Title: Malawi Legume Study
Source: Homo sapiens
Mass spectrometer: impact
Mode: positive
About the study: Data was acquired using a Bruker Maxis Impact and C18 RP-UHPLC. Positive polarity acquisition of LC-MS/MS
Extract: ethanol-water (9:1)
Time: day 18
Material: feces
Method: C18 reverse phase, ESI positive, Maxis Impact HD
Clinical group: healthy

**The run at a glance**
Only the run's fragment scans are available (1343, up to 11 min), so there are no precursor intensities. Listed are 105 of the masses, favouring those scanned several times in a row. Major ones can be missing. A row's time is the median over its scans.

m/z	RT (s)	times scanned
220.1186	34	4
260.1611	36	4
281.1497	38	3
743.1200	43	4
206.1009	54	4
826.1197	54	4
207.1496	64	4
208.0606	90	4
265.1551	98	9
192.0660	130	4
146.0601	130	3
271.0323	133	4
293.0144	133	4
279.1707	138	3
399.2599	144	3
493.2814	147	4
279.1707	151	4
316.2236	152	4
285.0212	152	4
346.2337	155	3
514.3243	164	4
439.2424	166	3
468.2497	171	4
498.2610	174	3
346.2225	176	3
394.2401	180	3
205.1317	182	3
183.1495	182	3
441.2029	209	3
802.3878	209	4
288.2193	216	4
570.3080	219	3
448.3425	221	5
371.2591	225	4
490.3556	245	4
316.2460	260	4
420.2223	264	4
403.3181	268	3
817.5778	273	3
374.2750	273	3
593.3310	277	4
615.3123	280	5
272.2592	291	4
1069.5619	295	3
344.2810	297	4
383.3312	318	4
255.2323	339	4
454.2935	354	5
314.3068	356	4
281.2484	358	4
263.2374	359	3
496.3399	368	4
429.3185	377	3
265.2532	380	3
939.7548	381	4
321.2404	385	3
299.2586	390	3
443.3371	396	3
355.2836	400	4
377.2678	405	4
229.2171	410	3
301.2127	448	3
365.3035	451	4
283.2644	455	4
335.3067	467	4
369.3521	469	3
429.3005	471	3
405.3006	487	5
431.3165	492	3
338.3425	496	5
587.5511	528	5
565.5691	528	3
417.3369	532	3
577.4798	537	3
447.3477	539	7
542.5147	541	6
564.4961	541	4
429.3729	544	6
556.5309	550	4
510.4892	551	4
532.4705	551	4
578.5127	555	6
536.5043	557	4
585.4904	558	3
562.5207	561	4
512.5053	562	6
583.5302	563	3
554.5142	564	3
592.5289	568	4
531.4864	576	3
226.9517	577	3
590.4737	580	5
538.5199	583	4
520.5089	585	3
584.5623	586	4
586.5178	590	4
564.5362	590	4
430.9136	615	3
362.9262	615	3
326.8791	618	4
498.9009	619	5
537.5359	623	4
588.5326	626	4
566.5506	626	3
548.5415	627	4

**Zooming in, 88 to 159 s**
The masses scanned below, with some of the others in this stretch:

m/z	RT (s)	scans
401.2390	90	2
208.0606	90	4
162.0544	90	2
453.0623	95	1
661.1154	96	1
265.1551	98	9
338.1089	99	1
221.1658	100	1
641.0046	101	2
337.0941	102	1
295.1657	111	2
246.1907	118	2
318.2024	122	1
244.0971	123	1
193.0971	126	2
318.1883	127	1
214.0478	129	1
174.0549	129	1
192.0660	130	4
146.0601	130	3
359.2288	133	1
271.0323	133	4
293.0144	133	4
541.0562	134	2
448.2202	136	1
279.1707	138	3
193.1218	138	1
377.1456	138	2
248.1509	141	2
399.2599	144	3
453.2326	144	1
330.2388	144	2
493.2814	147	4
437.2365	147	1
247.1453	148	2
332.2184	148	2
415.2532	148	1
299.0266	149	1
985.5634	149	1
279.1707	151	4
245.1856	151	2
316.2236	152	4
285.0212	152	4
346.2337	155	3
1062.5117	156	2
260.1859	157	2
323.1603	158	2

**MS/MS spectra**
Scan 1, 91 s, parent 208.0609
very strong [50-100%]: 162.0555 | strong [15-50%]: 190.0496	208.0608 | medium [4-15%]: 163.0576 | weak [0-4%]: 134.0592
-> Likely formula C10H9NO4 ([M+H]+, ion C10H10NO4+). Estimated probability 0.98.
Candidates for C10H9NO4 [M+H]+, with the chance of each: 2-(6-hydroxy-2-oxo-1,3-dihydroindol-3-yl)acetic acid, O=C(O)CC1C(=O)Nc2cc(O)ccc21 8% | 2-(7-hydroxy-2-oxo-1,3-dihydroindol-3-yl)acetic acid, O=C(O)CC1C(=O)Nc2c(O)cccc21 7% | 2-(5-hydroxy-2-oxo-1,3-dihydroindol-3-yl)acetic acid, O=C(O)CC1C(=O)Nc2ccc(O)cc21 (in silico) 5% | none of these 80%
Fragment ions: 162.0555 C9H8NO2+ | 190.0496 C10H8NO3+ | 208.0608 C10H10NO4+ precursor

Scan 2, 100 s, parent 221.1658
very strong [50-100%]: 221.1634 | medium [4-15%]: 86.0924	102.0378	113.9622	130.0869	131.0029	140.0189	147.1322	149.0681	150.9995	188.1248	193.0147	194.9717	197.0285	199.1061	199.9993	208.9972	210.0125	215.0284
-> The ion is C13H21N2O+. A better scan would help confirm this.

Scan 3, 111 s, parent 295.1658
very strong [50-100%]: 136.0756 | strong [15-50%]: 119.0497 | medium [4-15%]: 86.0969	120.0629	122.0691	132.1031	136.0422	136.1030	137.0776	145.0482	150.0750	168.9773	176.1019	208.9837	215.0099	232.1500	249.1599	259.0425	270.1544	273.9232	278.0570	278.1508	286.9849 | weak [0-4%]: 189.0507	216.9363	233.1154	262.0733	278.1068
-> Likely formula C15H22N2O4 ([M+H]+, ion C15H23N2O4+). Estimated probability 0.97. Class: Carboxylic acids and derivatives.
Fragment ions: 86.0969 C5H12N+ | 119.0497 C8H7O+ | 136.0756 C8H10NO+ | 150.0750 C5H12NO4+ | 249.1599 C14H21N2O2+

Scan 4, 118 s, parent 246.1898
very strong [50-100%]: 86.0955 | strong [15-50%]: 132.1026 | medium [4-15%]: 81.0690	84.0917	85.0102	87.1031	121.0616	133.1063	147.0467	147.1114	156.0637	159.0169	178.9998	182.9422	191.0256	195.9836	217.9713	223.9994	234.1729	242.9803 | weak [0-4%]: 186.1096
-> Formula: undetermined. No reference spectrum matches.

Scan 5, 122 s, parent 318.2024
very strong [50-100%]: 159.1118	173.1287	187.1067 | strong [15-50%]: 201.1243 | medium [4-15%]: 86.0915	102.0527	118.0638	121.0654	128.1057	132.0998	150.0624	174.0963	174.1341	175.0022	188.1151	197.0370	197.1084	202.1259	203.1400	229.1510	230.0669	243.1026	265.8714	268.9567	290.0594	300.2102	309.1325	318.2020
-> Likely formula C14H27N3O5 ([M+H]+, ion C14H28N3O5+). Estimated probability 0.77. Class: Carboxylic acids and derivatives.
Fragment ions: 121.0654 C8H9O+ | 159.1118 C7H15N2O2+ | 173.1287 C8H17N2O2+ | 187.1067 C8H15N2O3+ | 201.1243 C9H17N2O3+ | 203.1400 C9H19N2O3+ | 318.2020 C14H28N3O5+ precursor

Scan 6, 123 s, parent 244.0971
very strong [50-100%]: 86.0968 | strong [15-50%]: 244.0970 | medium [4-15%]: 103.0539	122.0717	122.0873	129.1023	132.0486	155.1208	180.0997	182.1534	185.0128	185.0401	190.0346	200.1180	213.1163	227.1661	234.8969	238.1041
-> Small ions: 103.0539 C8H7+, 86.0968 C5H12N+. Commonly read as 86.0968 (leucine or isoleucine immonium), though other structures fit. Candidate ion formulas, none certain: C14H14NO3+ 0.55. If right, neutral C14H13NO3, [M+H]+. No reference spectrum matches.

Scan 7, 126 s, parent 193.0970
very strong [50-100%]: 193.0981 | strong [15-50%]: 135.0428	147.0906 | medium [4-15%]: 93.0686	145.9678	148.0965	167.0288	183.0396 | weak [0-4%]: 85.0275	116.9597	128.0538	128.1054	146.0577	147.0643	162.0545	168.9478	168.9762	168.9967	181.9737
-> Likely formula C10H12N2O2 ([M+H]+, ion C10H13N2O2+).

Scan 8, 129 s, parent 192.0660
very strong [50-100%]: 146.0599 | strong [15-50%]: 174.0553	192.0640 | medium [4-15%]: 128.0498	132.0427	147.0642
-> [M+H]+ of C10H9NO3, probably (2-oxo-2,3-dihydro-1H-indol-3-yl)acetic acid, O=C(O)CC1C(O)=Nc2ccccc21. Estimated probability 0.78. Class: Indoles and derivatives.
Candidates for C10H9NO3 [M+H]+, with the chance of each: (2-oxo-2,3-dihydro-1H-indol-3-yl)acetic acid, O=C(O)CC1C(O)=Nc2ccccc21 78% | 4-hydroxy-1,2-dihydroquinoline-2-carboxylic acid, O=C(O)C1C=C(O)c2ccccc2N1 3% | none of these 19%
Fragment ions: 128.0498 C9H6N+ | 146.0599 C9H8NO+ | 174.0553 C10H8NO2+ | 192.0640 C10H10NO3+ precursor

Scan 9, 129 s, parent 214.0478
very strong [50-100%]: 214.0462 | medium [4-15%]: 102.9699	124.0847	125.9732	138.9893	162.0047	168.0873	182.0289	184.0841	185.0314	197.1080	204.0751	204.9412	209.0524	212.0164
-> Appears at about the same time as scan 8, and together they fit one molecule, C10H9NO3, as [M+H]+ there and [M+Na]+ here. The ion is then C10H9NNaO3+.

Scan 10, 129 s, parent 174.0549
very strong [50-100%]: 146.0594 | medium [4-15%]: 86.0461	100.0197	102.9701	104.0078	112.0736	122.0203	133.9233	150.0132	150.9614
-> Comes out with scan 8, and the two masses fit one molecule, C10H9NO3, as [M+H]+ there and [M+H-H2O]+ here. So this ion is probably C10H8NO2+.
Candidates, with the chance of each: (2-oxo-2,3-dihydro-1H-indol-3-yl)acetic acid, O=C(O)CC1C(O)=Nc2ccccc21 as [M+H-H2O]+ 9% | 2-quinolinecarboxylic acid, O=C(O)c1ccc2ccccc2n1 as [M+H]+ 5% | N-Phenylmaleimide, O=C1C=CC(=O)N1c1ccccc1 as [M+H]+ 4% | 4-iminonaphthalene-1,2-dione, N=C1CC(=O)C(=O)c2ccccc21 as [M+H]+ 3% | none of these 79%
Fragment ions: 146.0594 C9H8NO+

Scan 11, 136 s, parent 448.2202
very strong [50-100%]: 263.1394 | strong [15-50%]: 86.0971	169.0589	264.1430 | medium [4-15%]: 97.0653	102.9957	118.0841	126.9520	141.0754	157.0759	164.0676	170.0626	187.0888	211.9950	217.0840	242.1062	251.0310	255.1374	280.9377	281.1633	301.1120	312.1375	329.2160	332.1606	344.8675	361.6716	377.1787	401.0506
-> Small ions: 157.0759 C10H9N2+, 97.0653 C6H9O+, 86.0971 C5H12N+. Commonly read as 86.0971 (leucine or isoleucine immonium), though other structures fit. Formula: undetermined. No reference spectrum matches.

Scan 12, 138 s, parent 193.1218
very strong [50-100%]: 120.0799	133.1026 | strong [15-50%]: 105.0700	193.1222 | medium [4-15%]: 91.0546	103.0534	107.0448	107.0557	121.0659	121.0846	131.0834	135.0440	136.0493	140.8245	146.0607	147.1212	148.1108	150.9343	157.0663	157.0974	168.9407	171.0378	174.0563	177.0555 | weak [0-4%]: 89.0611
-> Small ions: 120.0799 C8H10N+, 105.0700 C8H9+, 91.0546 C7H7+. Commonly read as 120.0799 (phenylalanine immonium), though other structures fit. Formula: undetermined. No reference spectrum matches.

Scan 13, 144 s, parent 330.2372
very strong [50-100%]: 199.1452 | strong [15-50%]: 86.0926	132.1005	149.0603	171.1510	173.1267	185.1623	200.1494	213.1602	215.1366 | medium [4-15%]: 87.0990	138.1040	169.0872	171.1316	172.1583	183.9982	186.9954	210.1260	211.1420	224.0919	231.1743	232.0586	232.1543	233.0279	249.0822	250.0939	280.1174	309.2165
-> The ion is C16H32N3O4+. A better scan would help confirm this.

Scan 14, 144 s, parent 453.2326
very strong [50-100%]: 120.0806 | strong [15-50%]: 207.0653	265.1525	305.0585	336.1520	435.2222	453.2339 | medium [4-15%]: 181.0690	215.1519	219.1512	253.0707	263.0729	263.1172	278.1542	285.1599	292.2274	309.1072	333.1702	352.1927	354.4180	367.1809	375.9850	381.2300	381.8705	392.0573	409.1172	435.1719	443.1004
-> Mass differences fit H2O to 435.2222. Small ions: 120.0806 C8H10N+. Commonly read as 120.0806 (phenylalanine immonium), though other structures fit. Formula: undetermined. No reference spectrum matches.

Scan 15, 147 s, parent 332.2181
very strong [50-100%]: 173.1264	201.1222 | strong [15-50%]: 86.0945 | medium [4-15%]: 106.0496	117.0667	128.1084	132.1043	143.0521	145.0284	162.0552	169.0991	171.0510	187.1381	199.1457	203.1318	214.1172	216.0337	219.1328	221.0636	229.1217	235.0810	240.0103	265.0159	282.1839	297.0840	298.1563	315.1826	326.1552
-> Best ion formula, uncertain: C15H30N3O5+. Much of the strong signal is not assigned to this ion.

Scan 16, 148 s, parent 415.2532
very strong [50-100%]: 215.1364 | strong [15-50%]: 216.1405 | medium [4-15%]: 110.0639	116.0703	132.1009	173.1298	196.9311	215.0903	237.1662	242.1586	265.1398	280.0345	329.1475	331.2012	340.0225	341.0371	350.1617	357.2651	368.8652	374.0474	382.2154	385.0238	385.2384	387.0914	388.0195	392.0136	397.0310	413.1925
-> Best ion formula, uncertain: C18H39O10+. A better scan would help confirm this. Much of the strong signal is not assigned to this ion.

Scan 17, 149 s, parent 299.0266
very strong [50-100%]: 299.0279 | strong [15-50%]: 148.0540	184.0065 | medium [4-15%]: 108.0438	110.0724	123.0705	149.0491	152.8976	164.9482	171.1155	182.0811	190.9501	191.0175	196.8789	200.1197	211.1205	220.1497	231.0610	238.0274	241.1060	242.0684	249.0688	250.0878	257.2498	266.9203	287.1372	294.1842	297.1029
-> The ion is C10H11N4O3S2+. A better scan would help confirm this.

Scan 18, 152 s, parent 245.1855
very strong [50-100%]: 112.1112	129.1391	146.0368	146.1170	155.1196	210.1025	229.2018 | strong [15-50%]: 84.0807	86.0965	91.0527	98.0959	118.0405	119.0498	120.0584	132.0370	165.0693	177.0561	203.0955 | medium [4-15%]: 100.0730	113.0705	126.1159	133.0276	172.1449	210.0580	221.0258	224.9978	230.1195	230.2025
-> Small ions: 129.1391 C7H17N2+, 113.0705 C5H9N2O+, 112.1112 C7H14N+, 98.0959 C6H12N+, 86.0965 C5H12N+, 84.0807 C5H10N+. Commonly read as 86.0965 (leucine or isoleucine immonium), 84.0807 (lysine or pipecolate immonium), though other structures fit. Formula: undetermined. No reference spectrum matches.

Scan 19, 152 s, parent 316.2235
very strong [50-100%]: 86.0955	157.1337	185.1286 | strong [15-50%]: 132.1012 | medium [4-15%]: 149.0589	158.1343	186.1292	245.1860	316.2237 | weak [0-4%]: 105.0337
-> Likely formula C15H29N3O4 ([M+H]+, ion C15H30N3O4+). Estimated probability 0.95.
Candidates for C15H29N3O4 [M+H]+, with the chance of each: Ala-Ile-Ile, CCC(C)C(NC(=O)C(NC(=O)C(C)N)C(C)CC)C(=O)O 8% | Ala-Ile-Leu, CCC(C)C(NC(=O)C(C)N)C(=O)NC(CC(C)C)C(=O)O 6% | Ala-Leu-Ile, CCC(C)C(NC(=O)C(CC(C)C)NC(=O)C(C)N)C(=O)O 5% | Ala-Leu-Leu, CC(C)CC(NC(=O)C(CC(C)C)NC(=O)C(C)N)C(=O)O 3% | none of these 78%
Fragment ions: 86.0955 C5H12N+ | 132.1012 C6H14NO2+ | 149.0589 C9H9O2+ | 157.1337 C8H17N2O+ | 185.1286 C9H17N2O2+ | 245.1860 C12H25N2O3+ | 316.2237 C15H30N3O4+ precursor

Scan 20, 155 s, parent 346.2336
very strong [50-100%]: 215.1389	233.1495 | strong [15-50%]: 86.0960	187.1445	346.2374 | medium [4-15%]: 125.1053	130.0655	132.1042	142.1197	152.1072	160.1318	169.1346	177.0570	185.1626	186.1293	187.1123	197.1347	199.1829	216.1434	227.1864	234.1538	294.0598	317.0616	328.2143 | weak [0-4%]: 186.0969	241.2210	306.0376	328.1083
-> Best ion formula, uncertain: C16H32N3O5+. Estimated probability 0.55.
Candidates for C16H31N3O5 [M+H]+, with the chance of each: Ile-Thr-Ile, CCC(C)C(N)C(=O)NC(C(=O)NC(C(=O)O)C(C)CC)C(C)O 6% | Thr-Leu-Ile, CCC(C)C(NC(=O)C(CC(C)C)NC(=O)C(N)C(C)O)C(=O)O 5% | Leu-Thr-Leu, CC(C)CC(N)C(=O)NC(C(=O)NC(CC(C)C)C(=O)O)C(C)O 5% | none of these 84%
Fragment ions: 86.0960 C5H12N+ | 130.0655 C9H8N+ | 152.1072 C9H14NO+ | 187.1123 C13H15O+ | 187.1445 C9H19N2O2+ | 215.1389 C10H19N2O3+ | 233.1495 C10H21N2O4+ | 346.2374 C16H32N3O5+ precursor

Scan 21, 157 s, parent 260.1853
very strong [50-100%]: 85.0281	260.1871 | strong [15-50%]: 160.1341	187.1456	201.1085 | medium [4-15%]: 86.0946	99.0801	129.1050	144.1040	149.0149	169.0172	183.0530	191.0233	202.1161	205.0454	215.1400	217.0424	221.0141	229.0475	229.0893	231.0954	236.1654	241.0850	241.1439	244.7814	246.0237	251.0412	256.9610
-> The ion is C13H26NO4+.

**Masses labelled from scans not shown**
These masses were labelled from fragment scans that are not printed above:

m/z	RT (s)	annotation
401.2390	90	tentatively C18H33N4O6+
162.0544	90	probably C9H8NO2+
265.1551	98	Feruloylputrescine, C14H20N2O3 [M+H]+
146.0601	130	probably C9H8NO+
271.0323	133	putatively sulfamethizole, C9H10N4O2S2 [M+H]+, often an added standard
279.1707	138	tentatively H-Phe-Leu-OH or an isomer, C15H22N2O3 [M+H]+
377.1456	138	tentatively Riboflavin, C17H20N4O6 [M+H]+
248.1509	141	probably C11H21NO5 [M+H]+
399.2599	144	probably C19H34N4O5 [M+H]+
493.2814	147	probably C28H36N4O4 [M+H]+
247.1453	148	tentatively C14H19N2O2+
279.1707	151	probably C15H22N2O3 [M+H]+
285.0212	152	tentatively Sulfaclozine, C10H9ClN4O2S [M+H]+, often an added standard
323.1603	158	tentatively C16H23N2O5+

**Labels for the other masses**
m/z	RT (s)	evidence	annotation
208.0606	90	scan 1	probably C10H9NO4 [M+H]+
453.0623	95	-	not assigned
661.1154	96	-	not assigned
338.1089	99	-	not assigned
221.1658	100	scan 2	probably C13H21N2O+
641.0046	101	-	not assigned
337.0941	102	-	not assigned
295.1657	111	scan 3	probably C15H22N2O4 [M+H]+
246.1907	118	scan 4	not assigned
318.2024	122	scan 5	probably C14H27N3O5 [M+H]+
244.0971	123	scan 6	not assigned
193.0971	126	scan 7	probably C10H12N2O2 [M+H]+
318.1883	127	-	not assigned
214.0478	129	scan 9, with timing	probably [M+Na]+ of the molecule that gives 192.0660 (likely (2-oxo-2,3-dihydro-1H-indol-3-yl)acetic acid)
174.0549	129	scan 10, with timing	probably [M+H-H2O]+ of the molecule that gives 192.0660 (likely (2-oxo-2,3-dihydro-1H-indol-3-yl)acetic acid)
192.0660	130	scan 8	likely (2-oxo-2,3-dihydro-1H-indol-3-yl)acetic acid, C10H9NO3 [M+H]+
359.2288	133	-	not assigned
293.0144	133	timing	probably [M+Na]+ of the molecule that gives 271.0323 (putatively sulfamethizole), often an added standard
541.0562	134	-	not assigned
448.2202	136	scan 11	not assigned
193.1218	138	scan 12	not assigned
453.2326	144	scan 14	not assigned
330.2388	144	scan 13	probably C16H32N3O4+
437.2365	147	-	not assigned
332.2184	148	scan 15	tentatively C15H30N3O5+ (the spectrum may be mixed)
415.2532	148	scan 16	tentatively C18H39O10+ (the spectrum may be mixed)
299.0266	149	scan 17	probably C10H11N4O3S2+
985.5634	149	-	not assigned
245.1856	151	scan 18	not assigned
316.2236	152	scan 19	probably C15H29N3O4 [M+H]+
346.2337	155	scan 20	tentatively C16H32N3O5+
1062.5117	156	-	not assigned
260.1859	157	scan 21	probably C13H26NO4+

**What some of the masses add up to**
- At 130 s, 3 masses probably come from one molecule, likely (2-oxo-2,3-dihydro-1H-indol-3-yl)acetic acid (C10H9NO3): 192.0660 [M+H]+, 214.0478 [M+Na]+ and 174.0549 [M+H-H2O]+.
- At 133 s, 2 masses probably come from one molecule, putatively sulfamethizole (C9H10N4O2S2), often an added standard: 271.0323 [M+H]+ and 293.0144 [M+Na]+.